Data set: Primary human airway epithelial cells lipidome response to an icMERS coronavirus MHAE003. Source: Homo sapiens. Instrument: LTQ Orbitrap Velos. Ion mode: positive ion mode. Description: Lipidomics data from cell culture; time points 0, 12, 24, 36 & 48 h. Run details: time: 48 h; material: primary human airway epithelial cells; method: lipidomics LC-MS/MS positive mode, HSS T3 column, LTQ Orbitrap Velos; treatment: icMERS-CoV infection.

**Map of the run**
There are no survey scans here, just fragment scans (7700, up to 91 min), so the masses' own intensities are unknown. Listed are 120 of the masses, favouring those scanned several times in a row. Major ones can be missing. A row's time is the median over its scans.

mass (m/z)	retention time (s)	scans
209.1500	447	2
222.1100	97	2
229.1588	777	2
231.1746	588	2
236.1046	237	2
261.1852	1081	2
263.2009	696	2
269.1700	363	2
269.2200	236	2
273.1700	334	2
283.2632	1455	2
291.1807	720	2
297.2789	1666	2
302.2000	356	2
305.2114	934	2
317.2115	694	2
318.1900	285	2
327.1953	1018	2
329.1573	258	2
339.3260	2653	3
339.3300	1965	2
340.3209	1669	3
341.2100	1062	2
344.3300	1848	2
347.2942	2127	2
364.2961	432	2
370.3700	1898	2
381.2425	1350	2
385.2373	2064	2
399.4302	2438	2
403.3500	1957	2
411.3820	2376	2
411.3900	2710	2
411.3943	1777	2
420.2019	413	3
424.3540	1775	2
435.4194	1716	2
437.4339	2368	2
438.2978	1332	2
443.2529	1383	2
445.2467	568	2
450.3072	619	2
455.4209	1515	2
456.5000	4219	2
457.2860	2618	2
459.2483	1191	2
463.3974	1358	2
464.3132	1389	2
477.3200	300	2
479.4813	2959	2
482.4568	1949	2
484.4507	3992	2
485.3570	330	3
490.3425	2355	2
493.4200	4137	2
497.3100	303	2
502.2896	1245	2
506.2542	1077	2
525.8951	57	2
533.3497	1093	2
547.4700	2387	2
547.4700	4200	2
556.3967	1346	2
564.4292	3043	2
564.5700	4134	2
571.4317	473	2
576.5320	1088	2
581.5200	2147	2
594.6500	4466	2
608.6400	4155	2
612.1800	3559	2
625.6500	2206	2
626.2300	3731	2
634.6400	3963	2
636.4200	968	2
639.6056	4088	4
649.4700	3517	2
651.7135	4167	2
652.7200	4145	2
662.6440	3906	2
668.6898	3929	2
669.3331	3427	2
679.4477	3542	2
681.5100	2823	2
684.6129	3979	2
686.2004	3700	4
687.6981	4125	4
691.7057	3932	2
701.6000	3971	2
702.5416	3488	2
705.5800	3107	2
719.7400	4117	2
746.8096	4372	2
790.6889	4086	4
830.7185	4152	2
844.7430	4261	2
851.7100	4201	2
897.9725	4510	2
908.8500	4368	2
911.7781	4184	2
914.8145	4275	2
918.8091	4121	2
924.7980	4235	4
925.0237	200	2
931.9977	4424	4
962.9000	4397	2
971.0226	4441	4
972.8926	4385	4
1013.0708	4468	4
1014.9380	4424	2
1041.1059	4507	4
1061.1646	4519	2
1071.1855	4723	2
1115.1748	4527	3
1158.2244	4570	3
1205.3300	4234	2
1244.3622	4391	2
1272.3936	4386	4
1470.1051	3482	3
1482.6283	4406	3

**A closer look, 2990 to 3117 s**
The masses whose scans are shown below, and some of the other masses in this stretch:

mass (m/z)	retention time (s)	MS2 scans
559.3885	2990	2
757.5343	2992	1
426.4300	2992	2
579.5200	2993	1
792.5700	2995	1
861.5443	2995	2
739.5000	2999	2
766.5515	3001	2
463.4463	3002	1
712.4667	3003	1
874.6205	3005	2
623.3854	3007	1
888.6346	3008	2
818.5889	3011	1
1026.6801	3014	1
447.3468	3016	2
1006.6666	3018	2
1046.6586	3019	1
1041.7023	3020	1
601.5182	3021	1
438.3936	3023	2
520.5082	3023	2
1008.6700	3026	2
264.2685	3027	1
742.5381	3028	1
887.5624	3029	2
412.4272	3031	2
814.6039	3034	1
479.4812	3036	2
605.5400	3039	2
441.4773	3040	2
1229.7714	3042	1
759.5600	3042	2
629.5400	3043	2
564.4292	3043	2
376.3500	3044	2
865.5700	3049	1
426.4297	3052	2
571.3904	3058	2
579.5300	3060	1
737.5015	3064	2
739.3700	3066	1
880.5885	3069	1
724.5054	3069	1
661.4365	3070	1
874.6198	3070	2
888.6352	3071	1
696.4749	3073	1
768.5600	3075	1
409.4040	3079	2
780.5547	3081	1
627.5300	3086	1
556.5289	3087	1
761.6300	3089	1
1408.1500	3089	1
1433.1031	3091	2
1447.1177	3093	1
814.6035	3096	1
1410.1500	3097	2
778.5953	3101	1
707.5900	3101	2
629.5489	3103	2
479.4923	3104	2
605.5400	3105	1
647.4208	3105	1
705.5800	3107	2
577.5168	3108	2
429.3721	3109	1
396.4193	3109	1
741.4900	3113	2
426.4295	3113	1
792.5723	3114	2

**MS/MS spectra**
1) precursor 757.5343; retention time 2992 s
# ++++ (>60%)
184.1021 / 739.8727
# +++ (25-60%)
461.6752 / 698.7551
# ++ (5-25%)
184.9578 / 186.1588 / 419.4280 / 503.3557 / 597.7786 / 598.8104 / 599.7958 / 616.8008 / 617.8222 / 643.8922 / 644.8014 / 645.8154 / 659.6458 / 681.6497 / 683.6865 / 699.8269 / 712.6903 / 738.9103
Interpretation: Tentative composition C42H78O9P+. This scan alone may not settle the call. Some main peaks are unassigned, so the spectrum may be mixed.

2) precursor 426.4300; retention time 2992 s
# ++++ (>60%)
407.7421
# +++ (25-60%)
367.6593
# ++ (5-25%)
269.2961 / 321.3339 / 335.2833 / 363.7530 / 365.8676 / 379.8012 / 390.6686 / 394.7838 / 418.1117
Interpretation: The ion is C27H56NO2+. This scan alone may not settle the call. Some main peaks are unassigned, so the spectrum may be mixed.

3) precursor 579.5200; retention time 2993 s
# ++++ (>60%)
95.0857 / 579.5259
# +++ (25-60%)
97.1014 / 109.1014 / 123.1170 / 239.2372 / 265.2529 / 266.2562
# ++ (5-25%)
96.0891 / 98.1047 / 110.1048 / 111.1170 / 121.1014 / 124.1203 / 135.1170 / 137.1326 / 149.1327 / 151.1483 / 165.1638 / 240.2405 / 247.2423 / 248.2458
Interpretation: Small ions: 123.1170 C9H15+, 121.1014 C9H13+, 109.1014 C8H13+, 97.1014 C7H13+, 95.0857 C7H11+. Formula: undetermined. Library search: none.

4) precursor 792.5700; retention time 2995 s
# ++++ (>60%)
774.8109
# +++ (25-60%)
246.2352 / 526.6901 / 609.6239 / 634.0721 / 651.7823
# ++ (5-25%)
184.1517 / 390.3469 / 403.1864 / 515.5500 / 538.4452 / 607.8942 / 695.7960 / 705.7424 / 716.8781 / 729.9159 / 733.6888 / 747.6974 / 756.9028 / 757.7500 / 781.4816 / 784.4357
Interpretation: Tentative composition C42H83NO10P+. This scan alone may not settle the call. Some main peaks are unassigned, so the spectrum may be mixed.

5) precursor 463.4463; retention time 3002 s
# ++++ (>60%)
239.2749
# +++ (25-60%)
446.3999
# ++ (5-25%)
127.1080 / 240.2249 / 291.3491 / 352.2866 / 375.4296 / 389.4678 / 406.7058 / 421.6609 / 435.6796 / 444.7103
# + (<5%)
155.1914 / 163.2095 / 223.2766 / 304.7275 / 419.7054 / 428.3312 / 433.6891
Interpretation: Ion C27H55N6+, likely [M+H]+ of C27H54N6; structure open. Confidence 0.75. Likely class: Triazines. This scan alone may not settle the call.
Chance of each structure for C27H54N6 [M+H]+: CC(C)(C)CC(C)(C)Nc1nc(NC(C)(C)CC(C)(C)C)nc(NC(C)(C)CC(C)(C)C)n1 17%; CCCCCC(C)(C)Nc1nc(NC(C)(C)CCCCC)nc(NC(C)(C)CCCCC)n1 6%; CCCCC(CC)CNc1nc(NCC(CC)CCCC)nc(NCC(CC)CCCC)n1 5%; CCCCCC(C)(C)Nc1nc(N)nc(N(C(C)(C)CCCCC)C(C)(C)CCCCC)n1 5%; not listed 67%

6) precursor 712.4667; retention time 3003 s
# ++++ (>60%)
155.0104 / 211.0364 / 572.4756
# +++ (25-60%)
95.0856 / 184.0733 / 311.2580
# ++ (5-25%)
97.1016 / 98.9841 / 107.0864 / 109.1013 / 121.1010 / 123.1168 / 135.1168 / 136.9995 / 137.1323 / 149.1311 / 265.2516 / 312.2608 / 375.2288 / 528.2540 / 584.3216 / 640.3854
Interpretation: Small ions: 135.1168 C10H15+, 123.1168 C9H15+, 121.1010 C9H13+, 109.1013 C8H13+, 95.0856 C7H11+. Formula: undetermined. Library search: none.

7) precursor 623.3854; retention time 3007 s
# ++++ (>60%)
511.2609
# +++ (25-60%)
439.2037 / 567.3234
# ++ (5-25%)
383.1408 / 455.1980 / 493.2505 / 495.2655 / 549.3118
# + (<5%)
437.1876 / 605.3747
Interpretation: Losses from the precursor: C4H8 to 567.3234. Tentative formulas, best first: C45H51O2+ 0.41; C38H56O5P+ 0.28. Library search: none.

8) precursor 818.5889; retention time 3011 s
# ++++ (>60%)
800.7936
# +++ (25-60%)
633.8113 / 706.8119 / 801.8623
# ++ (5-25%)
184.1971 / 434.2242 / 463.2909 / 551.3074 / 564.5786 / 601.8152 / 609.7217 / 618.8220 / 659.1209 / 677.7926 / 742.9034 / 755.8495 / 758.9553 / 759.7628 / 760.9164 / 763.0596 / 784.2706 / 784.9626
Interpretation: Tentative composition C44H85NO10P+. Some main peaks are unassigned, so the spectrum may be mixed.

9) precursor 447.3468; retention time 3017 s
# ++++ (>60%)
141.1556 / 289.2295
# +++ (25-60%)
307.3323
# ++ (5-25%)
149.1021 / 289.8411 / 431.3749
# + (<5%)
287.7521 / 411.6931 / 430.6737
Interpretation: The ion is C28H47O4+. This scan alone may not settle the call. Some main peaks are unassigned, so the spectrum may be mixed.

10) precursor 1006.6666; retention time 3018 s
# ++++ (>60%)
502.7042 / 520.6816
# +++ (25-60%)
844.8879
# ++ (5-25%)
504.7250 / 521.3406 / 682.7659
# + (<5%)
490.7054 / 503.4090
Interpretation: The ion is C52H96NO17+. This scan alone may not settle the call. Some main peaks are unassigned, so the spectrum may be mixed.

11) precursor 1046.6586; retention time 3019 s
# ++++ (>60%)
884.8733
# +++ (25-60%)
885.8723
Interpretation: Tentative composition C52H97NNaO18+. This scan alone may not settle the call.

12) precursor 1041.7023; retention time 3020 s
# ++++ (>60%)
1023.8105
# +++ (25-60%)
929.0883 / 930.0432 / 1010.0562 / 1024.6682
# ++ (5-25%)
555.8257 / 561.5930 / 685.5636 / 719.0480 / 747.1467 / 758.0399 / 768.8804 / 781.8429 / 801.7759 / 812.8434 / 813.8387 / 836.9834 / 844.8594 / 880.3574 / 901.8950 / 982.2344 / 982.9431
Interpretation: Tentative composition C52H101N2O18+. This ion alone may not settle the call. Some main peaks are unassigned, so the spectrum may be mixed.

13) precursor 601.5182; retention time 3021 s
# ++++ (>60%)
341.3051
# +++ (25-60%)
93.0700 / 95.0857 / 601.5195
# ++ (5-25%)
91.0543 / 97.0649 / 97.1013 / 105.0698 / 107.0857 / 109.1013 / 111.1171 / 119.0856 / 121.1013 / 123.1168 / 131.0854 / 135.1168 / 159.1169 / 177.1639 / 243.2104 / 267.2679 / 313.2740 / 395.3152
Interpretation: Tentative composition C39H69O4+.

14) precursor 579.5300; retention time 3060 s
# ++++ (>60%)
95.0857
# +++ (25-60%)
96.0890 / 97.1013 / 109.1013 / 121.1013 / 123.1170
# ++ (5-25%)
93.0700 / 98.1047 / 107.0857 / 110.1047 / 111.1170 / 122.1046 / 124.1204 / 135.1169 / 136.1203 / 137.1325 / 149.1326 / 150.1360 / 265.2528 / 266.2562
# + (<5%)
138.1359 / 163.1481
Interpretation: Small ions: 123.1170 C9H15+, 121.1013 C9H13+, 109.1013 C8H13+, 97.1013 C7H13+, 95.0857 C7H11+. Tentative formulas, best first: C37H71O4+ 0.10. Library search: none.

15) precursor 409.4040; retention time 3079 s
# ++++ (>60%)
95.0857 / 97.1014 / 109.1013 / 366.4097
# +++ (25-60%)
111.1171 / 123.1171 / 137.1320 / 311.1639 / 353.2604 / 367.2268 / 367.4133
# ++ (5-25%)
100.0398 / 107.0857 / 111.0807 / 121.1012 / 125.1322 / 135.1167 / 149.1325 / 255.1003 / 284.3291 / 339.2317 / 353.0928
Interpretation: Ion C27H53O2+, likely [M+H]+ of C27H52O2; structure open. This scan alone may not settle the call. Confidence 0.84.

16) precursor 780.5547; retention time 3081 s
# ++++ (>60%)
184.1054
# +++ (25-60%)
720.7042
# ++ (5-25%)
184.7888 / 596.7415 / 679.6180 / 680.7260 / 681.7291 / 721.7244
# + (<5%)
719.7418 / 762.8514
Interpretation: Tentative composition C44H79NO8P+. This scan alone may not settle the call. Some main peaks are unassigned, so the spectrum may be mixed.

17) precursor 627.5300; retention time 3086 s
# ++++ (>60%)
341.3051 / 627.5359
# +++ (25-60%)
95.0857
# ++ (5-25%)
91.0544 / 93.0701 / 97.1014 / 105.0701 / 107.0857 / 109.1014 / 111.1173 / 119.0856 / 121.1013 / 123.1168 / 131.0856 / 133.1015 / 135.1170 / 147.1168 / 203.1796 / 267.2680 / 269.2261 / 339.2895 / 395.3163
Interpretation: Tentative composition C41H71O4+. This scan alone may not settle the call. Confidence 0.73.

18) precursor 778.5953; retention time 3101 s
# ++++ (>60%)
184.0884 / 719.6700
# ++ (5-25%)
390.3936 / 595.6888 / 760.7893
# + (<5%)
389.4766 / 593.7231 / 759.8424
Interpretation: Tentative composition C42H85NO9P+. This scan alone may not settle the call. Some main peaks are unassigned, so the spectrum may be mixed.

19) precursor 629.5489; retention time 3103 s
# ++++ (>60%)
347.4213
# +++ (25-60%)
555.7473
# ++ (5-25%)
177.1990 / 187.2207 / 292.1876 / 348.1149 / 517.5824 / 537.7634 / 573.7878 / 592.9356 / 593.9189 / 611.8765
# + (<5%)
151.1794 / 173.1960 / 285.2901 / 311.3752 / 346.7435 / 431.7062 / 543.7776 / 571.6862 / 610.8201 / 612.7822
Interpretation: The ion is C41H73O4+. This scan alone may not settle the call.

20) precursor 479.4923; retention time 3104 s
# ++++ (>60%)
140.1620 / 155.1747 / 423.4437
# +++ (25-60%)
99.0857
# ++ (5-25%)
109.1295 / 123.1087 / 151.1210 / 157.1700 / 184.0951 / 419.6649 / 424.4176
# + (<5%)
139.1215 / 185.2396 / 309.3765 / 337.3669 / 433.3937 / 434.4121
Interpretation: The ion is C31H63N2O+. This scan alone may not settle the call. Some main peaks are unassigned, so the spectrum may be mixed.

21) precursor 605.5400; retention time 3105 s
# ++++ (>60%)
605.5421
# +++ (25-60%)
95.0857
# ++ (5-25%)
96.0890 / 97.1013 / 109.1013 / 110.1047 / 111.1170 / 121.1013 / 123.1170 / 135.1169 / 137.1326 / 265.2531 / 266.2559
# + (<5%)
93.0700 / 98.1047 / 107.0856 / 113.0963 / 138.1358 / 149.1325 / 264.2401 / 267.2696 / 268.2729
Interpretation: Small ions: 123.1170 C9H15+, 121.1013 C9H13+, 109.1013 C8H13+, 97.1013 C7H13+, 95.0857 C7H11+. Tentative formulas, best first: C39H74O2P+ 0.50; C41H69N2O+ 0.49. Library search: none.

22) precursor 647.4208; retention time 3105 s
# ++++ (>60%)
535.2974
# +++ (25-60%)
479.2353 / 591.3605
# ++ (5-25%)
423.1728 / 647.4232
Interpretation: Losses from the precursor: C4H8 to 591.3605. Tentative formulas, best first: C30H63O14+ 0.45. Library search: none.

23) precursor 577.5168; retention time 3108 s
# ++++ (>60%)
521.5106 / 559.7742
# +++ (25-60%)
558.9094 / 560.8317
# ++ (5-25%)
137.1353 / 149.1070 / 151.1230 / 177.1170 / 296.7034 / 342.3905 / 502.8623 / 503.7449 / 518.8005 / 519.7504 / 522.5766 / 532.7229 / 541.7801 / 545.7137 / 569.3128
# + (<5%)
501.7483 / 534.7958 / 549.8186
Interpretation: The ion is C37H69O4+. This scan alone may not settle the call.

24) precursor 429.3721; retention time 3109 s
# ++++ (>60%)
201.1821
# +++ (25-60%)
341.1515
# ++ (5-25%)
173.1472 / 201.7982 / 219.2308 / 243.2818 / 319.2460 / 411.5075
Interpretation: Likely siloxane background ion. This scan alone may not settle the call. Confidence 0.93.

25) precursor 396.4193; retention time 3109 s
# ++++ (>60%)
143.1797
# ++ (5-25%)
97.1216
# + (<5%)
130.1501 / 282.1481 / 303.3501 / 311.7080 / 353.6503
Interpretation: Tentative composition C26H54NO+. Confidence 0.79.

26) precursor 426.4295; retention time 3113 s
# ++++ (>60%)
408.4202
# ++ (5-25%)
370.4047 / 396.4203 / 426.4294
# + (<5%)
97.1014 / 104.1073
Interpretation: Losses from the precursor: H2O to 408.4202, CH2O to 396.4203. Ion C27H56NO2+, likely [M+H]+ of C27H55NO2; structure open. This scan alone may not settle the call. Confidence 0.81.

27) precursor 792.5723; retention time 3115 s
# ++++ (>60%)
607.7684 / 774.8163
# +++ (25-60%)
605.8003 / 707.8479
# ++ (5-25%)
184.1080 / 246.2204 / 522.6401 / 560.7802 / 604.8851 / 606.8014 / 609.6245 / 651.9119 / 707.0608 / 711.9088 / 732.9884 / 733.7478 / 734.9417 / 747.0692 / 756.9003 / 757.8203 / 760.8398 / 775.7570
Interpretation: Tentative composition C42H83NO10P+. Some main peaks are unassigned, so the spectrum may be mixed.

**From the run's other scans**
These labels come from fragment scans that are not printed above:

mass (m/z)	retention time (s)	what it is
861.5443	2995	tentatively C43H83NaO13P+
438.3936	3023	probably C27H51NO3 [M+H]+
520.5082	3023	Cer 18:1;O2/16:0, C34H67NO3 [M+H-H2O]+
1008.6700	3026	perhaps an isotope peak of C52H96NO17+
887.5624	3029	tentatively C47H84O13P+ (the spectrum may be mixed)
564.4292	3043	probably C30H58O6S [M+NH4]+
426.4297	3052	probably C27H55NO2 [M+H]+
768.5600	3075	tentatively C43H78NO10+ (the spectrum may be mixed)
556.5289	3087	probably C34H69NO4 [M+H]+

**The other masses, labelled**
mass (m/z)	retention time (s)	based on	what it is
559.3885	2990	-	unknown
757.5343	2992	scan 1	tentatively C42H78O9P+ (the spectrum may be mixed)
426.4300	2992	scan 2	probably C27H56NO2+ (the spectrum may be mixed)
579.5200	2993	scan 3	unknown
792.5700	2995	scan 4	tentatively C42H83NO10P+ (the spectrum may be mixed)
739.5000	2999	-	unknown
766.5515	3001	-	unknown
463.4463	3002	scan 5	probably C27H54N6 [M+H]+
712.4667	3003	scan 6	unknown
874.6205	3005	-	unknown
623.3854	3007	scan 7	unknown
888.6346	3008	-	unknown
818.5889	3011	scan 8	tentatively C44H85NO10P+ (the spectrum may be mixed)
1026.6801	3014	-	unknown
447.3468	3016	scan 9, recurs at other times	probably C28H47O4+ (the spectrum may be mixed) (perhaps background, or a peak's tail)
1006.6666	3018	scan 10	probably C52H96NO17+ (the spectrum may be mixed)
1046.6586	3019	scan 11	tentatively C52H97NNaO18+
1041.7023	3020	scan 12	tentatively C52H101N2O18+ (the spectrum may be mixed)
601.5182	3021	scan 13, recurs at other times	tentatively C39H69O4+ (perhaps background, or a peak's tail)
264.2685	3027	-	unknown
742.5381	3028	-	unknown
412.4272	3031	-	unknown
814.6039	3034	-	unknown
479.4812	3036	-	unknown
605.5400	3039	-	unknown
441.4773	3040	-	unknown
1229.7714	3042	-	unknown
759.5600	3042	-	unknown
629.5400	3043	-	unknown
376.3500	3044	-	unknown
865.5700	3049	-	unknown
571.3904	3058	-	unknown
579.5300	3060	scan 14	unknown
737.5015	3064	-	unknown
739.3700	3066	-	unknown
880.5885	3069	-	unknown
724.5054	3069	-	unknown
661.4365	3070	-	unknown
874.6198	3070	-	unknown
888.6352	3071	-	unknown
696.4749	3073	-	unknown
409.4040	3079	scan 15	probably C27H52O2 [M+H]+
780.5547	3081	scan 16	tentatively C44H79NO8P+ (the spectrum may be mixed)
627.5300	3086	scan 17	tentatively C41H71O4+
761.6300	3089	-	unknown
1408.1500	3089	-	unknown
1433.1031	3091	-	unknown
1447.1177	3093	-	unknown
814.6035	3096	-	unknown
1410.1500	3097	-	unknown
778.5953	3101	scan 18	tentatively C42H85NO9P+ (the spectrum may be mixed)
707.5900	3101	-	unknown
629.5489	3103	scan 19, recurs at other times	probably C41H73O4+ (perhaps background, or a peak's tail)
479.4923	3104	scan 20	probably C31H63N2O+ (the spectrum may be mixed)
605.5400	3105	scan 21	unknown
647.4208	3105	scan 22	unknown
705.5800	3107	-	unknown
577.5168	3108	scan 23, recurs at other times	probably C37H69O4+ (perhaps background, or a peak's tail)
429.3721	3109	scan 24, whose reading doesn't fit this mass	unknown
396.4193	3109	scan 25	tentatively C26H54NO+
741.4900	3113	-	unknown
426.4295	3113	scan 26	probably C27H55NO2 [M+H]+
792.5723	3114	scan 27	tentatively C42H83NO10P+ (the spectrum may be mixed)